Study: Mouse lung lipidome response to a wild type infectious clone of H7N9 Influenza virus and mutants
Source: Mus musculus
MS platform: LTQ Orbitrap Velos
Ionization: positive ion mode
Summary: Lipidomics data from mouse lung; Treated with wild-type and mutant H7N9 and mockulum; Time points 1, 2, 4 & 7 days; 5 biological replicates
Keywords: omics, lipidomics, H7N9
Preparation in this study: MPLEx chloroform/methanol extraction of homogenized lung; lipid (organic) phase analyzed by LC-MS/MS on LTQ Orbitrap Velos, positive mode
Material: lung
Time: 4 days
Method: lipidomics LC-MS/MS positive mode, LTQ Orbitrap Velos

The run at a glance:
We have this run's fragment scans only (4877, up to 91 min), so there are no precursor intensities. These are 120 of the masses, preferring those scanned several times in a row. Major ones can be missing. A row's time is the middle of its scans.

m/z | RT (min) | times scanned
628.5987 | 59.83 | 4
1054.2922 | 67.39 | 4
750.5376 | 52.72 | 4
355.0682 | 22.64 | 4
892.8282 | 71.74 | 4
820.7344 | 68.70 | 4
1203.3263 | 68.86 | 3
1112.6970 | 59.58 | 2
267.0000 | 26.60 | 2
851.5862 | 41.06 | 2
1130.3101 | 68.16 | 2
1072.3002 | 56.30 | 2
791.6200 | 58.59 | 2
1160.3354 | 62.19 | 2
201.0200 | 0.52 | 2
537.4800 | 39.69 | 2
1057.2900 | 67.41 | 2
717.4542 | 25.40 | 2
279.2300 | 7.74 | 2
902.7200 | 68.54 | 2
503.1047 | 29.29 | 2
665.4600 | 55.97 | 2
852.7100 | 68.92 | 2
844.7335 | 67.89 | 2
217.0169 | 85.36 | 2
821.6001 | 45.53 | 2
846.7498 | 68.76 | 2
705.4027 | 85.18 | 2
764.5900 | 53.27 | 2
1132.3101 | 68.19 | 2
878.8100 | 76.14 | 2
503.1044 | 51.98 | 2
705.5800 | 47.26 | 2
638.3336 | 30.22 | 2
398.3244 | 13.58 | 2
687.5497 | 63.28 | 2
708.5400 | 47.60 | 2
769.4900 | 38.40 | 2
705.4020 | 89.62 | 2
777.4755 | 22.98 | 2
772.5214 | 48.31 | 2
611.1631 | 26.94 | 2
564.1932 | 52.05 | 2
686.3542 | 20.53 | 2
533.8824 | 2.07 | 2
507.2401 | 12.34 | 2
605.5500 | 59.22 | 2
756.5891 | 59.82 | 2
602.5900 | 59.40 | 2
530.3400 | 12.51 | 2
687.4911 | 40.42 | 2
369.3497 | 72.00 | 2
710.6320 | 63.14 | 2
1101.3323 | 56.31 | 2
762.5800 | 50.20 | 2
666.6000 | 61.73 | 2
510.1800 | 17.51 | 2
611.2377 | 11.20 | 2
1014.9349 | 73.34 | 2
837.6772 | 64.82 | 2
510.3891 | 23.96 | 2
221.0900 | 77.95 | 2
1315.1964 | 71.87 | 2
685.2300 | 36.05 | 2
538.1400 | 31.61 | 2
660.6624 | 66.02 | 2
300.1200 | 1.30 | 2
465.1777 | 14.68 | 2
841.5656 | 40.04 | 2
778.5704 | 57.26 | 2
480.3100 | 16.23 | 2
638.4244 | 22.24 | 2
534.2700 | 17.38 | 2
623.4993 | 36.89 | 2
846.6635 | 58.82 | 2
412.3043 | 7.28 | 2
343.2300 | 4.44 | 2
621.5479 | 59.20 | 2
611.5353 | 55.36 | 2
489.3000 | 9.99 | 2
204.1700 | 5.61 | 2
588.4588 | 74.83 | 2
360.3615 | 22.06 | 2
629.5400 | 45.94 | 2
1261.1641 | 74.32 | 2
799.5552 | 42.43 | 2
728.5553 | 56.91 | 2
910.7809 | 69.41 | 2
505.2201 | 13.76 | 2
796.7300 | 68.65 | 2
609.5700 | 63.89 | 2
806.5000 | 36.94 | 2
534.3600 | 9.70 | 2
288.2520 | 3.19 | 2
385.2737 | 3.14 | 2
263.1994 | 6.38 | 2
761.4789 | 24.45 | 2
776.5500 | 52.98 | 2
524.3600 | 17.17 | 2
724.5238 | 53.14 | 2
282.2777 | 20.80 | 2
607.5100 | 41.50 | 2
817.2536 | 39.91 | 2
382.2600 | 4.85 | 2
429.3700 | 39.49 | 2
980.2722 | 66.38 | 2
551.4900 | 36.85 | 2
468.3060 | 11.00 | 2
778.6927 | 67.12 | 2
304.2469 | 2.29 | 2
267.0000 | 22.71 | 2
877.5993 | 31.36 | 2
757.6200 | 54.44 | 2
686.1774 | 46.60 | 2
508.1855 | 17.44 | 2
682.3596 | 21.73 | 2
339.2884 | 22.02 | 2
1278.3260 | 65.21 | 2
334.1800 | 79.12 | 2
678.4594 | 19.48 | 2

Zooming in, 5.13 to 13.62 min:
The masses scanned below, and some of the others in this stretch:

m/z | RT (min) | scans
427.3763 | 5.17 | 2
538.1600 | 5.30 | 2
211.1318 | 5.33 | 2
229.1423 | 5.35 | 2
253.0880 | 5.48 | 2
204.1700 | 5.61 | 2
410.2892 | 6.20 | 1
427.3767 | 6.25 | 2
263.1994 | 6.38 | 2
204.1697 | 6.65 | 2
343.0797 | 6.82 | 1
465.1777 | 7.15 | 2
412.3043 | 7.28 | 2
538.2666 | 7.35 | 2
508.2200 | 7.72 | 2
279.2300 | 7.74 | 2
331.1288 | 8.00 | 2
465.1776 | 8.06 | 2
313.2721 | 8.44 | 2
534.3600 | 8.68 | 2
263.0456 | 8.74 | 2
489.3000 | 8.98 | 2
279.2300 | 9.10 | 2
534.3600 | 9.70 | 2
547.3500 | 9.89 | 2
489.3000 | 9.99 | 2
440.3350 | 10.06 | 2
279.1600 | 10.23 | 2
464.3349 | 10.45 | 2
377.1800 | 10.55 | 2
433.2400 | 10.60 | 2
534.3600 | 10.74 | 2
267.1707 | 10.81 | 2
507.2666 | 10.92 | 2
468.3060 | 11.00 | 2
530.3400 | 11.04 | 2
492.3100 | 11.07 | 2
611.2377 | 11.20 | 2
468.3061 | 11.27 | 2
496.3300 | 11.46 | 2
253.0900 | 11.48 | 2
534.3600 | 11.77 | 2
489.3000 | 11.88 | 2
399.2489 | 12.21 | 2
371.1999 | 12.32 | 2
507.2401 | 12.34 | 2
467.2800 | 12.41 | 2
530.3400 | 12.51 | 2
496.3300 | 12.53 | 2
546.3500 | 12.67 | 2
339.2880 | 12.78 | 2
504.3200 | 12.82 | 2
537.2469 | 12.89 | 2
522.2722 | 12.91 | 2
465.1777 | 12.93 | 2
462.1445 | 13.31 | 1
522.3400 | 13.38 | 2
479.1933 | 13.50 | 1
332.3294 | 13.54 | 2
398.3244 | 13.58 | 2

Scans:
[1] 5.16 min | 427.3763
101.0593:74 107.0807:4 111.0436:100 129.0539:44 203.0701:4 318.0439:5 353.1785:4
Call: Ion C26H51O4+, likely [M+H]+ of C26H50O4; structure open. (p = 0.99). Class: Fatty Acyls.
Candidates for C26H50O4 [M+H]+, with the chance of each:
- 21% bis(8-methylnonyl) hexanedioate, CC(C)CCCCCCCOC(=O)CCCCC(=O)OCCCCCCCC(C)C
- 8% didecyl hexanedioate, CCCCCCCCCCOC(=O)CCCCC(=O)OCCCCCCCCCC
- 3% bis(5-methyl-2-propan-2-ylhexyl) hexanedioate, CC(C)CCC(COC(=O)CCCCC(=O)OCC(CCC(C)C)C(C)C)C(C)C
- 68% none of these

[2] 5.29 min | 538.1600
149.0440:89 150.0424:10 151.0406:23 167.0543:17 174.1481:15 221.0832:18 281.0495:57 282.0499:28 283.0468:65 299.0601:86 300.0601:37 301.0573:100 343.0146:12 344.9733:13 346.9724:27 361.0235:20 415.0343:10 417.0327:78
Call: By mass alone: 174.1481 C9H20NO2+, 149.0440 C5H9O5+.

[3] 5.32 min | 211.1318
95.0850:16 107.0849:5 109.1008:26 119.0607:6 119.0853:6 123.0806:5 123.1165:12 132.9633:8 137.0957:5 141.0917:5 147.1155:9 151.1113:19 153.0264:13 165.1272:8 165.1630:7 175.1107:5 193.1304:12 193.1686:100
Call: Ion C12H19O3+, likely [M+H]+ of C12H18O3; structure open.

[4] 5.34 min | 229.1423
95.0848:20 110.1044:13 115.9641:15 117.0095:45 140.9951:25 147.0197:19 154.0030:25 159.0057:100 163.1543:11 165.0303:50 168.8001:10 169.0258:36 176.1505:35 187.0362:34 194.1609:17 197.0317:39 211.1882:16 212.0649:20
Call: Composition C12H21O4+; not identified further. Another ion of the same compound would help confirm this.

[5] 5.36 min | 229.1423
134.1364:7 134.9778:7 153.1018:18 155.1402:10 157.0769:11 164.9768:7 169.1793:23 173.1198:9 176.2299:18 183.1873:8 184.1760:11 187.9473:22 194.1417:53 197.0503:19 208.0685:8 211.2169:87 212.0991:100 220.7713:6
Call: Ion formula probably C12H21O4+. Another ion of the same compound would help confirm this. Much of the strong signal is not assigned to this ion.

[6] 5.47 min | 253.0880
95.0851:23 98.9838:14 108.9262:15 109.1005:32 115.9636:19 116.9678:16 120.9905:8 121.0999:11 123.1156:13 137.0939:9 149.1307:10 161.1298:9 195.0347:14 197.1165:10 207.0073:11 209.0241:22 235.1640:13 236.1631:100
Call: By mass alone: 109.1005 C8H13+, 95.0851 C7H11+.

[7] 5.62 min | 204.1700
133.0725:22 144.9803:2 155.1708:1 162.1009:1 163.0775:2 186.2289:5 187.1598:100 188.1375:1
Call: Composition C9H22N3O2+; not identified further. A better scan would help confirm this. Much of the strong signal is not assigned to this ion.

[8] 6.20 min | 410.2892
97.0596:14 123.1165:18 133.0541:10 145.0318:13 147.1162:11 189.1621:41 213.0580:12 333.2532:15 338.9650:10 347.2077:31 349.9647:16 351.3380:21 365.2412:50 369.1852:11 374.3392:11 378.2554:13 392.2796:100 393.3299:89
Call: Precursor loses H2O to 392.2796. By mass alone: 147.1162 C11H15+, 123.1165 C9H15+.

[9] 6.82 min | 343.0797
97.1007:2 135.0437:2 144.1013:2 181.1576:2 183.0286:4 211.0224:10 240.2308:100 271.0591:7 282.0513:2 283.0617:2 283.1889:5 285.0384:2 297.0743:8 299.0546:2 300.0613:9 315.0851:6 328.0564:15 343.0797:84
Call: Ion formula probably C18H15O7+.

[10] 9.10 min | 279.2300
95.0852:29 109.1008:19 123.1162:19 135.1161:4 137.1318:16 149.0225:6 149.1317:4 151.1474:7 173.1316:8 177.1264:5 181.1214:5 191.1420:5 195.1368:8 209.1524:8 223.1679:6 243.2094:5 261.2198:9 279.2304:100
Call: Probably FA 18:3, C18H30O2, as [M+H]+. (p = 0.79)

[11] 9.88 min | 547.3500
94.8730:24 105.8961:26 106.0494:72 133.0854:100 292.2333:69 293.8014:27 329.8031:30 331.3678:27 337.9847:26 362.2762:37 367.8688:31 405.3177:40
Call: By mass alone: 133.0854 C6H13O3+, 106.0494 C3H8NO3+. Possible markers: 133.0854 (polyethylene glycol unit).

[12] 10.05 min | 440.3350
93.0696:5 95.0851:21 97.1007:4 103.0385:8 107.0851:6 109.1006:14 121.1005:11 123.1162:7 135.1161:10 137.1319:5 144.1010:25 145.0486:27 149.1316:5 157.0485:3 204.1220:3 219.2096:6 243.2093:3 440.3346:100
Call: Ion C25H46NO5+, likely [M+H]+ of C25H45NO5; structure open. (p = 0.87).
Candidates for C25H45NO5 [M+H]+, with the chance of each:
- 17% CCCCCC=CCC=CCCCCCC(O)CC(=O)OC(CCC(=O)[O-])[N+](C)(C)C (in silico)
- 83% none of these

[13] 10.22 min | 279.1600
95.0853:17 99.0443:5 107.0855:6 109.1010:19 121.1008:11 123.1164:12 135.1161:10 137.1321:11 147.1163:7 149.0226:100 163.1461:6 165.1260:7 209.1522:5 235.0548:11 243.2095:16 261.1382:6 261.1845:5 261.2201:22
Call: Formula candidates: C13H27O4S+, score 0.26. By mass alone: 137.1321 C10H17+, 123.1164 C9H15+, 121.1008 C9H13+, 109.1010 C8H13+, 95.0853 C7H11+.

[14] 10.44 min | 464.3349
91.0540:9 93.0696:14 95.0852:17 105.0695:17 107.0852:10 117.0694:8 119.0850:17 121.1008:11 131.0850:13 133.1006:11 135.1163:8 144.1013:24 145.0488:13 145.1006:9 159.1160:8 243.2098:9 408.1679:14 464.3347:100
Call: A weak lead: CAR 20:4;O, C27H45NO5, [M+H]+. (p = 0.58)

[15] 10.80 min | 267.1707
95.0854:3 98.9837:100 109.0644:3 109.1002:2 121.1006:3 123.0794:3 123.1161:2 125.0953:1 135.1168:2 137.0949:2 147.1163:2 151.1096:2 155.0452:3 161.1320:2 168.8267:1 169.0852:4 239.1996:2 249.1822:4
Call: Likely Tributyl phosphate, CCCCOP(=O)(OCCCC)OCCCC or a close isomer (C12H27O4P, [M+H]+). (p = 0.75). Class: Organic phosphoric acids and derivatives.
Candidates for C12H27O4P [M+H]+, with the chance of each:
- 45% Tributyl phosphate, CCCCOP(=O)(OCCCC)OCCCC
- 55% none of these

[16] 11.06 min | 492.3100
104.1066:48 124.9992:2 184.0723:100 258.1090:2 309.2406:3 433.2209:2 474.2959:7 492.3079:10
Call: Formula candidates: C22H47NNaO9+, score 0.47. By mass alone: 104.1066 C5H14NO+. Possible markers: 104.1066 (choline).

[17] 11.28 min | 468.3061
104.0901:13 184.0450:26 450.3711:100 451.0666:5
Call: Composition C22H47NO7P+; not identified further. A better scan would help confirm this. Much of the strong signal is not assigned to this ion.

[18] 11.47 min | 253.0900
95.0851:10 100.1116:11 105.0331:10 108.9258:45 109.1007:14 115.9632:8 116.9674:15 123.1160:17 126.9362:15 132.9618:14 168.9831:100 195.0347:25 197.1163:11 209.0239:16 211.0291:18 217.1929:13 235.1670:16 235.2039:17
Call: By mass alone: 123.1160 C9H15+, 109.1007 C8H13+, 95.0851 C7H11+.

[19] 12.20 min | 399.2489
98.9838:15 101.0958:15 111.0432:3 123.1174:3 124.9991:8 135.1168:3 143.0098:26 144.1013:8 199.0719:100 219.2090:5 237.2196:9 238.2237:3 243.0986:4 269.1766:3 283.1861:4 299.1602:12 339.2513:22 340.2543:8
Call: Likely Tri(butoxyethyl)phosphate, CCCCOCCOP(=O)(OCCOCCCC)OCCOCCCC or a close isomer (C18H39O7P, [M+H]+). (p = 0.86). Class: Organic phosphoric acids and derivatives.
Candidates for C18H39O7P [M+H]+, with the chance of each:
- 43% Tri(butoxyethyl)phosphate, CCCCOCCOP(=O)(OCCOCCCC)OCCOCCCC
- 57% none of these

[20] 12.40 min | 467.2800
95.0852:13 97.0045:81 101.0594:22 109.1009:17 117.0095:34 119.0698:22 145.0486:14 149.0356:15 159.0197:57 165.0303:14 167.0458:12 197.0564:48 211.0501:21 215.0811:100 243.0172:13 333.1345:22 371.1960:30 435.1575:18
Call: By mass alone: 119.0698 C5H11O3+, 109.1009 C8H13+, 101.0594 C5H9O2+, 95.0852 C7H11+.

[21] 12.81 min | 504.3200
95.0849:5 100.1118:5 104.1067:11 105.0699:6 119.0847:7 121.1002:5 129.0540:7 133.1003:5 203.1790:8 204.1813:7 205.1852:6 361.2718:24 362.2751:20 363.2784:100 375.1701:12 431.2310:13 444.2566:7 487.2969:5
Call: Ion formula probably C29H47NO4P+. (p = 0.67).
Candidates for C29H43O4P [M+NH4]+, with the chance of each:
- 28% CC(C)(C)c1cc2c(c(C(C)(C)C)c1)OP(=O)(O)Oc1c(cc(C(C)(C)C)cc1C(C)(C)C)C2
- 4% COP1(=O)Oc2c(cc(C(C)(C)C)cc2C(C)(C)C)-c2cc(C(C)(C)C)cc(C(C)(C)C)c2O1
- 68% none of these

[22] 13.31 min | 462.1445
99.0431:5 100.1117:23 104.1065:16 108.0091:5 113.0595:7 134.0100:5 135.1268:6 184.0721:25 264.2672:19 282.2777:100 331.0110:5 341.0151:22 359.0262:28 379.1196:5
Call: By mass alone: 113.0595 C6H9O2+, 104.1065 C5H14NO+, 100.1117 C6H14N+. Possible markers: 104.1065 (choline).

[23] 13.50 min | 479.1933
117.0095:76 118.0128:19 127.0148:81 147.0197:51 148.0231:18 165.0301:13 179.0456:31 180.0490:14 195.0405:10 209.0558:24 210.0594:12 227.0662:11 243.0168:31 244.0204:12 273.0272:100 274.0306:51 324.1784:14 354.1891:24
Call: Ion C21H37O8P2+, likely [M+H]+ of C21H36O8P2; structure open. A better scan would help confirm this. (p = 0.74).
Candidates for C21H36O8P2 [M+H]+, with the chance of each:
- 10% COP(=O)(OC)OCC1(CO)COP(Oc2ccc(C(C)(C)C)cc2C(C)(C)C)OC1 (in silico)
- 90% none of these

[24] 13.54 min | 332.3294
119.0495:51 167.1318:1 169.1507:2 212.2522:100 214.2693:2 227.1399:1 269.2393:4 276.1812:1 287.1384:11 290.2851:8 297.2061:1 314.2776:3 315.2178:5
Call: Composition C23H42N+; not identified further. A better scan would help confirm this. Much of the strong signal is not assigned to this ion.

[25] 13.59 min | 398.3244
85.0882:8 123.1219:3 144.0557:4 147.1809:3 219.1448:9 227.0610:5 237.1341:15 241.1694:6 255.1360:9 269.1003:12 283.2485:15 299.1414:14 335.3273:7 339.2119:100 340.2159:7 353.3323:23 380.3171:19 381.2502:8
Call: Ion formula probably C23H44NO4+. Much of the strong signal is not assigned to this ion.

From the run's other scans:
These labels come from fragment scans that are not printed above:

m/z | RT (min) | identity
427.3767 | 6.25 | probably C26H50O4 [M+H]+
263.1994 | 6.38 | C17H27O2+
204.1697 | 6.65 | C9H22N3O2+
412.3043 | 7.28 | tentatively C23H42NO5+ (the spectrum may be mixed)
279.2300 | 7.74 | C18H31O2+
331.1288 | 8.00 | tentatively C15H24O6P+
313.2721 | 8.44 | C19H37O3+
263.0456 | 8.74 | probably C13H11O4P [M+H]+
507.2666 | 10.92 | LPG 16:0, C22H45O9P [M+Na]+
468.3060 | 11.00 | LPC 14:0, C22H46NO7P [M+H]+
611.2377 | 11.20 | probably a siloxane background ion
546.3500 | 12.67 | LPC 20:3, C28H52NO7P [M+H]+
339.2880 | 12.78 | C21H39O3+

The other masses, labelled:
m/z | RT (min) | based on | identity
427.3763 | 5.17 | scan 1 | probably C26H50O4 [M+H]+
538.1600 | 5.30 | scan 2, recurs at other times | unknown (perhaps background, or a peak's tail)
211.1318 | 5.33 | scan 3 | probably C12H18O3 [M+H]+
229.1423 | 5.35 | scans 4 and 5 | probably C12H21O4+
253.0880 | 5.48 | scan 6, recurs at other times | unknown (perhaps background, or a peak's tail)
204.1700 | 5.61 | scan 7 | probably C9H22N3O2+ (the spectrum may be mixed)
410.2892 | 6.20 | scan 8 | unknown
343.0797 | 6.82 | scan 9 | tentatively C18H15O7+
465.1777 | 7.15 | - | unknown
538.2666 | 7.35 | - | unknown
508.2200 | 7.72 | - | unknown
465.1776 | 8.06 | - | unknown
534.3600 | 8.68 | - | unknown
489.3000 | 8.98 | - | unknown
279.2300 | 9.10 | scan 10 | likely FA 18:3, C18H30O2 [M+H]+
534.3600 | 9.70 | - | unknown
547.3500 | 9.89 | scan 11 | unknown
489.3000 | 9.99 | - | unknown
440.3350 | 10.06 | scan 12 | probably C25H45NO5 [M+H]+
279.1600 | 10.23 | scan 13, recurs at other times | unknown (perhaps background, or a peak's tail)
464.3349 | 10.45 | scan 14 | tentatively CAR 20:4;O, C27H45NO5 [M+H]+
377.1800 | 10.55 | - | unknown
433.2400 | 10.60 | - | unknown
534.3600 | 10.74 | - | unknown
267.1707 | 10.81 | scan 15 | likely Tributyl phosphate or an isomer, C12H27O4P [M+H]+, usually a lab contaminant
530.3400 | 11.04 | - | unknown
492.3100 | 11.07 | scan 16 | unknown
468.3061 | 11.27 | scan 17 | probably C22H47NO7P+ (the spectrum may be mixed)
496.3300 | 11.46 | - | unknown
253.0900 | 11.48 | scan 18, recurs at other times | unknown (perhaps background, or a peak's tail)
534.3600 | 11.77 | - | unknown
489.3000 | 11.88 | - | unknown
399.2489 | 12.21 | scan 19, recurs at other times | likely Tri(butoxyethyl)phosphate or an isomer, C18H39O7P [M+H]+, usually a lab contaminant (perhaps background, or a peak's tail)
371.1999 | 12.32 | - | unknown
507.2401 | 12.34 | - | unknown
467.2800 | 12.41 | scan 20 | unknown
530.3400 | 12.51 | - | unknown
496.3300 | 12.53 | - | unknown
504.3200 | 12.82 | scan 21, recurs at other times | tentatively C29H47NO4P+ (perhaps background, or a peak's tail)
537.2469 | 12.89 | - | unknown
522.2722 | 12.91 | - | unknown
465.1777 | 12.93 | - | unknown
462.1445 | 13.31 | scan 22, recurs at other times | unknown (perhaps background, or a peak's tail)
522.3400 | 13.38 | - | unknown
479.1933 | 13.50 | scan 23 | probably C21H36O8P2 [M+H]+
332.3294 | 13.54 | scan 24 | probably C23H42N+ (the spectrum may be mixed)
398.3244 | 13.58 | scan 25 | tentatively C23H44NO4+ (the spectrum may be mixed)